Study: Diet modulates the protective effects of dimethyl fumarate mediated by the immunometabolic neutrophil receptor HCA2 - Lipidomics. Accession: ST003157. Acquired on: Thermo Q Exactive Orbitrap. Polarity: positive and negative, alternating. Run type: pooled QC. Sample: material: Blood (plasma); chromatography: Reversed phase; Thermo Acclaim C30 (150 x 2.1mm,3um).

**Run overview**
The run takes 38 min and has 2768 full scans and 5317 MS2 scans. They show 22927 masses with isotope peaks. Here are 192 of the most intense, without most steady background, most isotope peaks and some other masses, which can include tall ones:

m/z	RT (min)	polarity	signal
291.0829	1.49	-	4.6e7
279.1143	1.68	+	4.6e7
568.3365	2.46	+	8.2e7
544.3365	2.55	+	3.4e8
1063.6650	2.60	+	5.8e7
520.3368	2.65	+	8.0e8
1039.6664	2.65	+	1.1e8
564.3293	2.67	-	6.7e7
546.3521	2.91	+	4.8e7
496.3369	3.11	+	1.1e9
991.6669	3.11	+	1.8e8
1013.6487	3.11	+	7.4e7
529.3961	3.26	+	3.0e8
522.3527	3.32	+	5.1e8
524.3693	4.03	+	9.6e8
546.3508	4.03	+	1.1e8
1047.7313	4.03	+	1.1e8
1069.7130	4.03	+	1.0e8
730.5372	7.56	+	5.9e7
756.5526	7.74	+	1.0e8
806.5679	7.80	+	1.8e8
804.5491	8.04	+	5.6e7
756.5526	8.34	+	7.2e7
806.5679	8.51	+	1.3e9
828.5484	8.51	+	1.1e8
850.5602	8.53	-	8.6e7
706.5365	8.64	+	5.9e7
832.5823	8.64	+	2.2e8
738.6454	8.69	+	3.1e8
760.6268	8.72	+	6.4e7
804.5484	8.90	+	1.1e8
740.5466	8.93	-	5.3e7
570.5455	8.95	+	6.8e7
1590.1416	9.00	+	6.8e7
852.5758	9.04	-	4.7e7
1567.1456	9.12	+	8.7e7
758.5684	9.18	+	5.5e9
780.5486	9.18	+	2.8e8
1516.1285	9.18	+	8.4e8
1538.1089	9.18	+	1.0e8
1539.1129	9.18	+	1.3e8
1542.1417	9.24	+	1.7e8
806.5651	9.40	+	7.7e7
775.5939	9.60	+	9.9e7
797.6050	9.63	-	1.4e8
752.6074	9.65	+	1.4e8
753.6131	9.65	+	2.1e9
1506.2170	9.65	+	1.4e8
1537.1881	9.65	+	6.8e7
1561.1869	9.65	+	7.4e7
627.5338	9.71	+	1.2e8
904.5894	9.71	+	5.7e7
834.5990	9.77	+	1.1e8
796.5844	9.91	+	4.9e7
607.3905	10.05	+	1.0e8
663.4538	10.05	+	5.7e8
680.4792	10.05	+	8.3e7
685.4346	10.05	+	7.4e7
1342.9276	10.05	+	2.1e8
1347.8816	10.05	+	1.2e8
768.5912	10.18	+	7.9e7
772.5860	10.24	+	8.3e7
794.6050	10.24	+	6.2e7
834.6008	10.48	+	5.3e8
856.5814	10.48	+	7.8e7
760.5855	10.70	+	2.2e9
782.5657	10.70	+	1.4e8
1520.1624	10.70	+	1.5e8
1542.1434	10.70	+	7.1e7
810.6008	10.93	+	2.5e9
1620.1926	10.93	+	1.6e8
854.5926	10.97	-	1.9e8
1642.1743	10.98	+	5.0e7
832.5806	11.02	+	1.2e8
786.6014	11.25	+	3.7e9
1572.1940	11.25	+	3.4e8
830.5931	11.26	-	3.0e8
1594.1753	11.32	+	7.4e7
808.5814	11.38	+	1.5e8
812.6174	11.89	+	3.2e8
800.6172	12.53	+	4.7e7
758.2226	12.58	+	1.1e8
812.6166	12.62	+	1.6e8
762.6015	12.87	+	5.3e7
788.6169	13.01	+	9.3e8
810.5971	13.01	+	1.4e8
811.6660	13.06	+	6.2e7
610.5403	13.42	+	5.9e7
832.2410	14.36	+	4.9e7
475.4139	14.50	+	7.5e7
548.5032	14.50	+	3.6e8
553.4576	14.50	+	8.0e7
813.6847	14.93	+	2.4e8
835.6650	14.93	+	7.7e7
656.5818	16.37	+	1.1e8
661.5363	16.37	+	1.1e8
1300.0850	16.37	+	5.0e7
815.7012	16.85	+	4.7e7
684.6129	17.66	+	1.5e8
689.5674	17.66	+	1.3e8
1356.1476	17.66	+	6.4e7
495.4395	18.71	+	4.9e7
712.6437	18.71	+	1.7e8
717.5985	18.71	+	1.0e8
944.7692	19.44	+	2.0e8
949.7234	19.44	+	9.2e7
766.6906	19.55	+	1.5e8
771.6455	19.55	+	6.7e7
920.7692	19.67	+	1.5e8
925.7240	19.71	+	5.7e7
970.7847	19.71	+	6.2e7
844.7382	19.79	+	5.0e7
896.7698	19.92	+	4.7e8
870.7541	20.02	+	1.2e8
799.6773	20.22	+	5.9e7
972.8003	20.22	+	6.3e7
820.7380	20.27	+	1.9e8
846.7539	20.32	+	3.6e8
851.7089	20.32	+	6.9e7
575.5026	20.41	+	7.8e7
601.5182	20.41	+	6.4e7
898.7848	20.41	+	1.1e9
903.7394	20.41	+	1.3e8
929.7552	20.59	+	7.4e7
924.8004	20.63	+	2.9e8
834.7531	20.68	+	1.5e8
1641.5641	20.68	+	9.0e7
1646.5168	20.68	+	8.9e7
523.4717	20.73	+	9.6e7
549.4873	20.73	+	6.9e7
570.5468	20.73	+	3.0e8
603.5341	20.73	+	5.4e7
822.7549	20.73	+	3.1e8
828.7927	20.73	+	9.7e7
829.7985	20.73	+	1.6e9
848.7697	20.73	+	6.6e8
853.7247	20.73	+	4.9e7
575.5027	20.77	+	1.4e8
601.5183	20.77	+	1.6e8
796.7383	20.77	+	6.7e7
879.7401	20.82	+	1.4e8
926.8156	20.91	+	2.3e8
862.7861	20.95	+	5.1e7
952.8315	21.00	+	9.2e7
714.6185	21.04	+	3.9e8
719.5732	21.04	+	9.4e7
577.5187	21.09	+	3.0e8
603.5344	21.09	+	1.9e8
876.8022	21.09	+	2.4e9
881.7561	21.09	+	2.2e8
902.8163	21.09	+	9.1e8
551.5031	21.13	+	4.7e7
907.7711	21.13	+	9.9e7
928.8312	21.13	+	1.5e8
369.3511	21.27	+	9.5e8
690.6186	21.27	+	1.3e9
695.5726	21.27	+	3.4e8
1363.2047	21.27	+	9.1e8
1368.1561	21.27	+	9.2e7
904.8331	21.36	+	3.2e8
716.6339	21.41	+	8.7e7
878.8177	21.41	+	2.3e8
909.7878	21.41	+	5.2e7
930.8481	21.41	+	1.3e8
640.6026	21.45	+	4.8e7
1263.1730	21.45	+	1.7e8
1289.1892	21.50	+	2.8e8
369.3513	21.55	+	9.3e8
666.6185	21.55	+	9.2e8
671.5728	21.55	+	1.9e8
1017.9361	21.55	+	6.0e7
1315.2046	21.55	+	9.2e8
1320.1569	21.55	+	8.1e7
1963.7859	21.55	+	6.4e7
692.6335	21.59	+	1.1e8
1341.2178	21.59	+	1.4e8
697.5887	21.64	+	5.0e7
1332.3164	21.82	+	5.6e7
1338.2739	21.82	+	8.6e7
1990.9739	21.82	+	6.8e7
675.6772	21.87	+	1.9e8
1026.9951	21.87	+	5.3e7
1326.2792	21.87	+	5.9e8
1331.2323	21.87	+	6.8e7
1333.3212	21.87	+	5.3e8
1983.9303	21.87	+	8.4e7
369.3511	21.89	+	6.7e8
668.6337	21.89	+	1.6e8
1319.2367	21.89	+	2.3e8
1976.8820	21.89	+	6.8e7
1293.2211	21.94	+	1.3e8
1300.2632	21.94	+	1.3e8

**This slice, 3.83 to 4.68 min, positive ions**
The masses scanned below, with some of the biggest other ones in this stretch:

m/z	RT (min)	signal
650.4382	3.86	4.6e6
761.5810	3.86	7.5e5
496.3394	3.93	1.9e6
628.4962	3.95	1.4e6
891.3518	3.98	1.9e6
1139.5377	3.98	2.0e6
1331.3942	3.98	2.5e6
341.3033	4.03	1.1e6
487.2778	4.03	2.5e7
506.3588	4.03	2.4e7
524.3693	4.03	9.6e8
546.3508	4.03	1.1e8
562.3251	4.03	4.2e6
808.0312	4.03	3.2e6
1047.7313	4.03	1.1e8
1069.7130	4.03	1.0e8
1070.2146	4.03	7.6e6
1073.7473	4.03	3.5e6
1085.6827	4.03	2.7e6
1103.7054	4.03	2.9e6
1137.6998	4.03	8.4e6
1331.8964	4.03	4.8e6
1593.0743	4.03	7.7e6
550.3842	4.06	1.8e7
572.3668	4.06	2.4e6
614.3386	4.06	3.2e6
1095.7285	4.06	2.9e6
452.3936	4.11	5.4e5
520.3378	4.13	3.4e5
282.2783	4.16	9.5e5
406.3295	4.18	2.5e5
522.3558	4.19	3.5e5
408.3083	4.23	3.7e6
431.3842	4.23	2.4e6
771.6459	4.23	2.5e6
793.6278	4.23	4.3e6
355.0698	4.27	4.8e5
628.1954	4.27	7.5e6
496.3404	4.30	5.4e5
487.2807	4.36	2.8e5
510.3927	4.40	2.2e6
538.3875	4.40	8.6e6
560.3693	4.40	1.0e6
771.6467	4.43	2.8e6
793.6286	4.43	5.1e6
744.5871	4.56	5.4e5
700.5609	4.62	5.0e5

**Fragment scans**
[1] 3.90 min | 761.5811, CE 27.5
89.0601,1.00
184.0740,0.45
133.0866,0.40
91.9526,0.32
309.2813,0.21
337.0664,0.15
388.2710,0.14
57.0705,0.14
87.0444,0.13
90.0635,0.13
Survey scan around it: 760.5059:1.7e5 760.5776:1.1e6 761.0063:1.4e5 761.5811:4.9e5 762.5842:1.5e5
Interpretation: No confident formula. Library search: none.

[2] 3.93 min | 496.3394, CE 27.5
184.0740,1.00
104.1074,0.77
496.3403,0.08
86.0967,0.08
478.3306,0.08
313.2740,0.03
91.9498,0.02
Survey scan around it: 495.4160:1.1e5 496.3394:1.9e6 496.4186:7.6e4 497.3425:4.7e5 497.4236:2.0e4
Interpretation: [M+H]+ of LPC 16:0, C24H50NO7P (rule-based lipid annotation).
Annotated peaks:
  496.3403 C24H51NO7P+ precursor
  478.3306 C24H49NO6P+ loss of H2O
  184.0740 C5H15NO4P+
  104.1074 C5H14NO+
  86.0967 C5H12N+

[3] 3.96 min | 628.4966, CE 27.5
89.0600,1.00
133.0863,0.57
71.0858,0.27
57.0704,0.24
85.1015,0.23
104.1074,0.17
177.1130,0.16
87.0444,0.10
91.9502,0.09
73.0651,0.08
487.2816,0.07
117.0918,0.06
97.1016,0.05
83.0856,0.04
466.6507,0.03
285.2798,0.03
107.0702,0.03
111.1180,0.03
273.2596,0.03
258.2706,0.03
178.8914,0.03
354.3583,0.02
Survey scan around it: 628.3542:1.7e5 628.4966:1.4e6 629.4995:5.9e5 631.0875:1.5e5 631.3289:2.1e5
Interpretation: Composition C32H70NO10+; not identified further.
Annotated peaks:
  177.1130 C8H17O4+
  133.0863 C6H13O3+
  117.0918 C6H13O2+
  97.1016 C7H13+
  89.0600 C4H9O2+
  87.0444 C4H7O2+
  85.1015 C6H13+
  73.0651 C4H9O+
  71.0858 C5H11+
  57.0704 C4H9+

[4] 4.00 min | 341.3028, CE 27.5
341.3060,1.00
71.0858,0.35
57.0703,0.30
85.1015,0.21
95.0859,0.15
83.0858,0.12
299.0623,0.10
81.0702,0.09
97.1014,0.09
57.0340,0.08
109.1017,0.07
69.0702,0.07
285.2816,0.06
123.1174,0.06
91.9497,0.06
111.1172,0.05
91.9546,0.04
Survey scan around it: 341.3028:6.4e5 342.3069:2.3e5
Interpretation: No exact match. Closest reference: MG 14:0 ([M+H-H2O]+ 285.2424), shifted by +56.0626 (+C4H8). That gives C21H41O3+. Probably C4H8 more (longer chain); the site is not known. Treat the relationship as a lead only.
Annotated peaks:
  341.3060 C21H41O3+ precursor
  285.2816 C18H37O2+ loss of C3H4O
  123.1174 C9H15+
  111.1172 C8H15+
  109.1017 C8H13+
  97.1014 C7H13+
  95.0859 C7H11+
  85.1015 C6H13+
  83.0858 C6H11+
  81.0702 C6H9+
  71.0858 C5H11+
  69.0702 C5H9+
  57.0703 C4H9+
  57.0340 C3H5O+

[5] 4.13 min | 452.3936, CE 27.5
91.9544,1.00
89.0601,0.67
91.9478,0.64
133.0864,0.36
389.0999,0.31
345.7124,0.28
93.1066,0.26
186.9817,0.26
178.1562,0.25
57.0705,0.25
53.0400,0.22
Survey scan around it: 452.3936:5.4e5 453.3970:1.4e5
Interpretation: Best ion formula, uncertain: C24H54NO6+. Much of the strong signal is not assigned to this ion.

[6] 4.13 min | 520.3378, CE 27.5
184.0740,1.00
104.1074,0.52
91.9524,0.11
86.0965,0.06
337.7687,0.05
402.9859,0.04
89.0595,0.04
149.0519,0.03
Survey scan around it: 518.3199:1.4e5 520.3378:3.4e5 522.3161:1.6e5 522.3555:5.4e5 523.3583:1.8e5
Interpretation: LPC 18:2, C26H50NO7P, [M+H]+; lysophosphatidylcholine by its class-specific fragments.
Annotated peaks:
  184.0740 C5H15NO4P+
  104.1074 C5H14NO+
  86.0965 C5H12N+

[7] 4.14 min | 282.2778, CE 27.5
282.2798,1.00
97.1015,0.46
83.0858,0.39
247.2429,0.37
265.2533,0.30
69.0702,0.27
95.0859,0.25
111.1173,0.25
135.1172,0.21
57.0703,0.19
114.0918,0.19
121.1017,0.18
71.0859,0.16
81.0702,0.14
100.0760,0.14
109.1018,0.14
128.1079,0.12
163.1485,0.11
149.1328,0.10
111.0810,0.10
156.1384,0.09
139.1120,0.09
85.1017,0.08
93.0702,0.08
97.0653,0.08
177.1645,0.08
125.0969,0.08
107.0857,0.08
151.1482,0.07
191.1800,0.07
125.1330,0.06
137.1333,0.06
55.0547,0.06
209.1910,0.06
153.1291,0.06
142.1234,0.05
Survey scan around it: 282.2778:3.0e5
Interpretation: [M+H]+ of FA 18:1 amide, C18H35NO; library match, given at the level the spectrum supports.
Annotated peaks:
  282.2798 C18H36NO+ precursor
  265.2533 C18H33O+ loss of NH3
  247.2429 C18H31+ loss of H2O + NH3
  156.1384 C9H18NO+
  153.1291 C10H17O+
  151.1482 C11H19+
  149.1328 C11H17+
  142.1234 C8H16NO+
  139.1120 C9H15O+
  137.1333 C10H17+
  135.1172 C10H15+
  128.1079 C7H14NO+
  125.1330 C9H17+
  125.0969 C8H13O+
  121.1017 C9H13+
  114.0918 C6H12NO+
  111.1173 C8H15+
  111.0810 C7H11O+
  109.1018 C8H13+
  107.0857 C8H11+
  100.0760 C5H10NO+
  97.1015 C7H13+
  97.0653 C6H9O+
  95.0859 C7H11+
  93.0702 C7H9+
  85.1017 C6H13+
  83.0858 C6H11+
  81.0702 C6H9+
  71.0859 C5H11+
  69.0702 C5H9+
  57.0703 C4H9+
  55.0547 C4H7+

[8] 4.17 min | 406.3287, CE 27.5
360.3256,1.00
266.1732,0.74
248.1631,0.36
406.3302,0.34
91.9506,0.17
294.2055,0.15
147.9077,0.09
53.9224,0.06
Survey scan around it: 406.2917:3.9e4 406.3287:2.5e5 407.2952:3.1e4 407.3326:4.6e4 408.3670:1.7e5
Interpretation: Best ion formula, uncertain: C23H45NNaO3+.
Annotated peaks:
  406.3302 C23H45NNaO3+ precursor
  360.3256 C22H43NNaO+ loss of CH2O2
  294.2055 C15H29NNaO3+
  266.1732 C13H25NNaO3+
  248.1631 C13H23NNaO2+

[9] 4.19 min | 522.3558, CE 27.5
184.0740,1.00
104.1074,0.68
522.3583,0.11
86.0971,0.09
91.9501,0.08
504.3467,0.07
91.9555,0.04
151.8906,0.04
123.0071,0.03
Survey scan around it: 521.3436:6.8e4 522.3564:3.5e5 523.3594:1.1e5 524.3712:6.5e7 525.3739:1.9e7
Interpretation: Fragments are those of a lysophosphatidylcholine. Mass fits LPC 18:1, C26H52NO7P, as [M+H]+.
Annotated peaks:
  522.3583 C26H53NO7P+ precursor
  504.3467 C26H51NO6P+ loss of H2O
  184.0740 C5H15NO4P+
  104.1074 C5H14NO+
  86.0971 C5H12N+

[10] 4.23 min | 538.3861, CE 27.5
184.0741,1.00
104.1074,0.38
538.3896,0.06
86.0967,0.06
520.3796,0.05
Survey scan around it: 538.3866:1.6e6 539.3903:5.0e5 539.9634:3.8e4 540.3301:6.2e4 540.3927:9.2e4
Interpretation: Fragments are those of a lysophosphatidylcholine. Mass fits LPC 19:0, C27H56NO7P, as [M+H]+.
Annotated peaks:
  538.3896 C27H57NO7P+ precursor
  520.3796 C27H55NO6P+ loss of H2O
  184.0741 C5H15NO4P+
  104.1074 C5H14NO+
  86.0967 C5H12N+

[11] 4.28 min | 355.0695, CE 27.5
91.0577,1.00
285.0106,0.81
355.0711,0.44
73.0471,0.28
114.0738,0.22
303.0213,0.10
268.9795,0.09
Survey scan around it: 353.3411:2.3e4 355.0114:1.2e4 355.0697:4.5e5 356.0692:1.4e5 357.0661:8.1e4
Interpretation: Likely siloxane background ion.

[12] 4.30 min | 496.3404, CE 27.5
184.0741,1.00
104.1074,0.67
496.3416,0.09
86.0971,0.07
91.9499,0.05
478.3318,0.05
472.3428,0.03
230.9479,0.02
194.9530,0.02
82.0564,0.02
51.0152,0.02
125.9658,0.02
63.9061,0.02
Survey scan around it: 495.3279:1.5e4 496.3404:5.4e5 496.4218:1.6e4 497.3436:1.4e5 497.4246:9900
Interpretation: Level 3: LPC 16:0 | C24H50NO7P | [M+H]+. Branching and the place of the chain on the backbone are not determined.
Annotated peaks:
  496.3416 C24H51NO7P+ precursor
  478.3318 C24H49NO6P+ loss of H2O
  184.0741 C5H15NO4P+
  104.1074 C5H14NO+
  86.0971 C5H12N+

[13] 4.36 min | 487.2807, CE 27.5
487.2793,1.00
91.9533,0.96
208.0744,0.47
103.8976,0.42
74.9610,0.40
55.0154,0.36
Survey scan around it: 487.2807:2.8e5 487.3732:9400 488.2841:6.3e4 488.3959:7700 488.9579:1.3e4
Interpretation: Best ion formula, uncertain: C23H45NaO7P+. A better scan would help confirm this.

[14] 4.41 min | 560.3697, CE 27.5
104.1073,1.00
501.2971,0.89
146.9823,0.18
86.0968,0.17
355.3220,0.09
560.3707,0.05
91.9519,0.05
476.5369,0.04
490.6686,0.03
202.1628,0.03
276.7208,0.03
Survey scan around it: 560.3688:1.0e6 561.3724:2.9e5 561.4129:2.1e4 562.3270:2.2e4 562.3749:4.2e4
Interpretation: Elutes with scan 10, and the two masses fit one molecule, C27H56NO7P, as [M+H]+ there and [M+Na]+ here. The ion is then C27H56NNaO7P+.
Annotated peaks:
  560.3707 C27H56NNaO7P+ precursor
  501.2971 C24H47NaO7P+ loss of C3H9N
  355.3220 C22H43O3+
  146.9823 C2H5NaO4P+
  104.1073 C5H14NO+
  86.0968 C5H12N+

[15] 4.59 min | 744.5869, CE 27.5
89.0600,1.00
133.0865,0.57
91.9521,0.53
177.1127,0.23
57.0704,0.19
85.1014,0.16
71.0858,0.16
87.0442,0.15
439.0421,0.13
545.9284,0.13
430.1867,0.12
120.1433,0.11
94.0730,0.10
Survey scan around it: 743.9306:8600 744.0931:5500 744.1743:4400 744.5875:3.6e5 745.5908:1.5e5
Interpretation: [M+NH4]+ of C38H78O12; a weak lead is CCCCCCCCCCCCCCCCOCCOCCOCCOCCOCCOCCOCCOCCOCCOCCOCCO or something close to it.
Annotated peaks:
  177.1127 C8H17O4+
  133.0865 C6H13O3+
  89.0600 C4H9O2+
  87.0442 C4H7O2+
  85.1014 C6H13+
  71.0858 C5H11+
  57.0704 C4H9+

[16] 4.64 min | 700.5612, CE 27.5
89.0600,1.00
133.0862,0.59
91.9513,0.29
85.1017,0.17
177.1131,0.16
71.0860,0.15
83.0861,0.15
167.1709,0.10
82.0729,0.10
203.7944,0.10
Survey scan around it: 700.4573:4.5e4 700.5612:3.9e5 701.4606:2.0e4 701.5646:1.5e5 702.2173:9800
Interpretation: Best ion formula, uncertain: C36H78NO11+. A better scan would help confirm this.
Structure candidates for C36H74O11 [M+NH4]+, most likely first:
  CCCCCCCCCCCCCCCCOCCOCCOCCOCCOCCOCCOCCOCCOCCOCCO: 31%
  not listed: 69%
Annotated peaks:
  177.1131 C8H17O4+
  133.0862 C6H13O3+
  89.0600 C4H9O2+
  85.1017 C6H13+
  83.0861 C6H11+
  71.0860 C5H11+

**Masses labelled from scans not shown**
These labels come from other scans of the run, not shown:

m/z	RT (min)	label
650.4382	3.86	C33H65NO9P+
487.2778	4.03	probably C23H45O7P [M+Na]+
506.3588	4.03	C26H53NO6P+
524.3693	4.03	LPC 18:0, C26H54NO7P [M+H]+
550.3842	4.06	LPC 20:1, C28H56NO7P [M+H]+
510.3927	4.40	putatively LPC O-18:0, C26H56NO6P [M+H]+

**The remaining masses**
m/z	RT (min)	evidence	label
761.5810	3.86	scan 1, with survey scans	probably an isotope peak of 760.5769
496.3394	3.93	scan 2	LPC 16:0, C24H50NO7P [M+H]+
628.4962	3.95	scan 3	C32H70NO10+
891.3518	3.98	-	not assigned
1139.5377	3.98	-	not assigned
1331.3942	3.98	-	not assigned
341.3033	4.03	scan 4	C21H41O3+
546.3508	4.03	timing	probably [M+Na]+ of the molecule that gives 524.3693 (LPC 18:0)
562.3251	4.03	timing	probably [M+K]+ of the molecule that gives 524.3693 (LPC 18:0)
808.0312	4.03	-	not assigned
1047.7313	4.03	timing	probably [2M+H]+ of the molecule that gives 524.3693 (LPC 18:0)
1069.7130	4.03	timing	probably [2M+Na]+ of the molecule that gives 524.3693 (LPC 18:0)
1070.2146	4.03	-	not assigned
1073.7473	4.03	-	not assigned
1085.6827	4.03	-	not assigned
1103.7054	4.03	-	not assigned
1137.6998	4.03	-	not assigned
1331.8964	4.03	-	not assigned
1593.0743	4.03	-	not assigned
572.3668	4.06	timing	probably [M+Na]+ of the molecule that gives 550.3842 (LPC 20:1)
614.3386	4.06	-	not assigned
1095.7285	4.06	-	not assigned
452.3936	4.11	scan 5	tentatively C24H54NO6+ (the spectrum may be mixed)
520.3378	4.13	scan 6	LPC 18:2, C26H50NO7P [M+H]+
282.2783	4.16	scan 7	putatively FA 18:1 amide, C18H35NO [M+H]+, usually a lab contaminant
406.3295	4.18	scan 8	tentatively C23H45NNaO3+
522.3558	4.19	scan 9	LPC 18:1, C26H52NO7P [M+H]+
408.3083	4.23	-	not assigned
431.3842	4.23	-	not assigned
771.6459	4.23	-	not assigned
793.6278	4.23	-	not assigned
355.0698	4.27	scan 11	probably a siloxane background ion
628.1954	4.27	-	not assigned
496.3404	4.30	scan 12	LPC 16:0, C24H50NO7P [M+H]+
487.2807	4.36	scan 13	tentatively C23H45NaO7P+
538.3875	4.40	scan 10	LPC 19:0, C27H56NO7P [M+H]+
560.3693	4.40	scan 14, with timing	probably [M+Na]+ of the molecule that gives 538.3875 (LPC 19:0)
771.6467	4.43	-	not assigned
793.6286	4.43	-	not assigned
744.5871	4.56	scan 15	tentatively CCCCCCCCCCCCCCCCOCCOCCOCCOCCOCCOCCOCCOCCOCCOCCOCCO or an isomer, C38H78O12 [M+NH4]+, usually a lab contaminant
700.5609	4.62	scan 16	tentatively C36H78NO11+

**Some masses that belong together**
- At 4.03 min, 5 masses probably come from one molecule, LPC 18:0 (C26H54NO7P): 524.3693 [M+H]+, 546.3508 [M+Na]+, 562.3251 [M+K]+, 1047.7313 [2M+H]+ and 1069.7130 [2M+Na]+.
- At 4.06 min, 2 masses probably come from one molecule, LPC 20:1 (C28H56NO7P): 550.3842 [M+H]+ and 572.3668 [M+Na]+.
- At 4.40 min, 2 masses probably come from one molecule, LPC 19:0 (C27H56NO7P): 538.3875 [M+H]+ and 560.3693 [M+Na]+.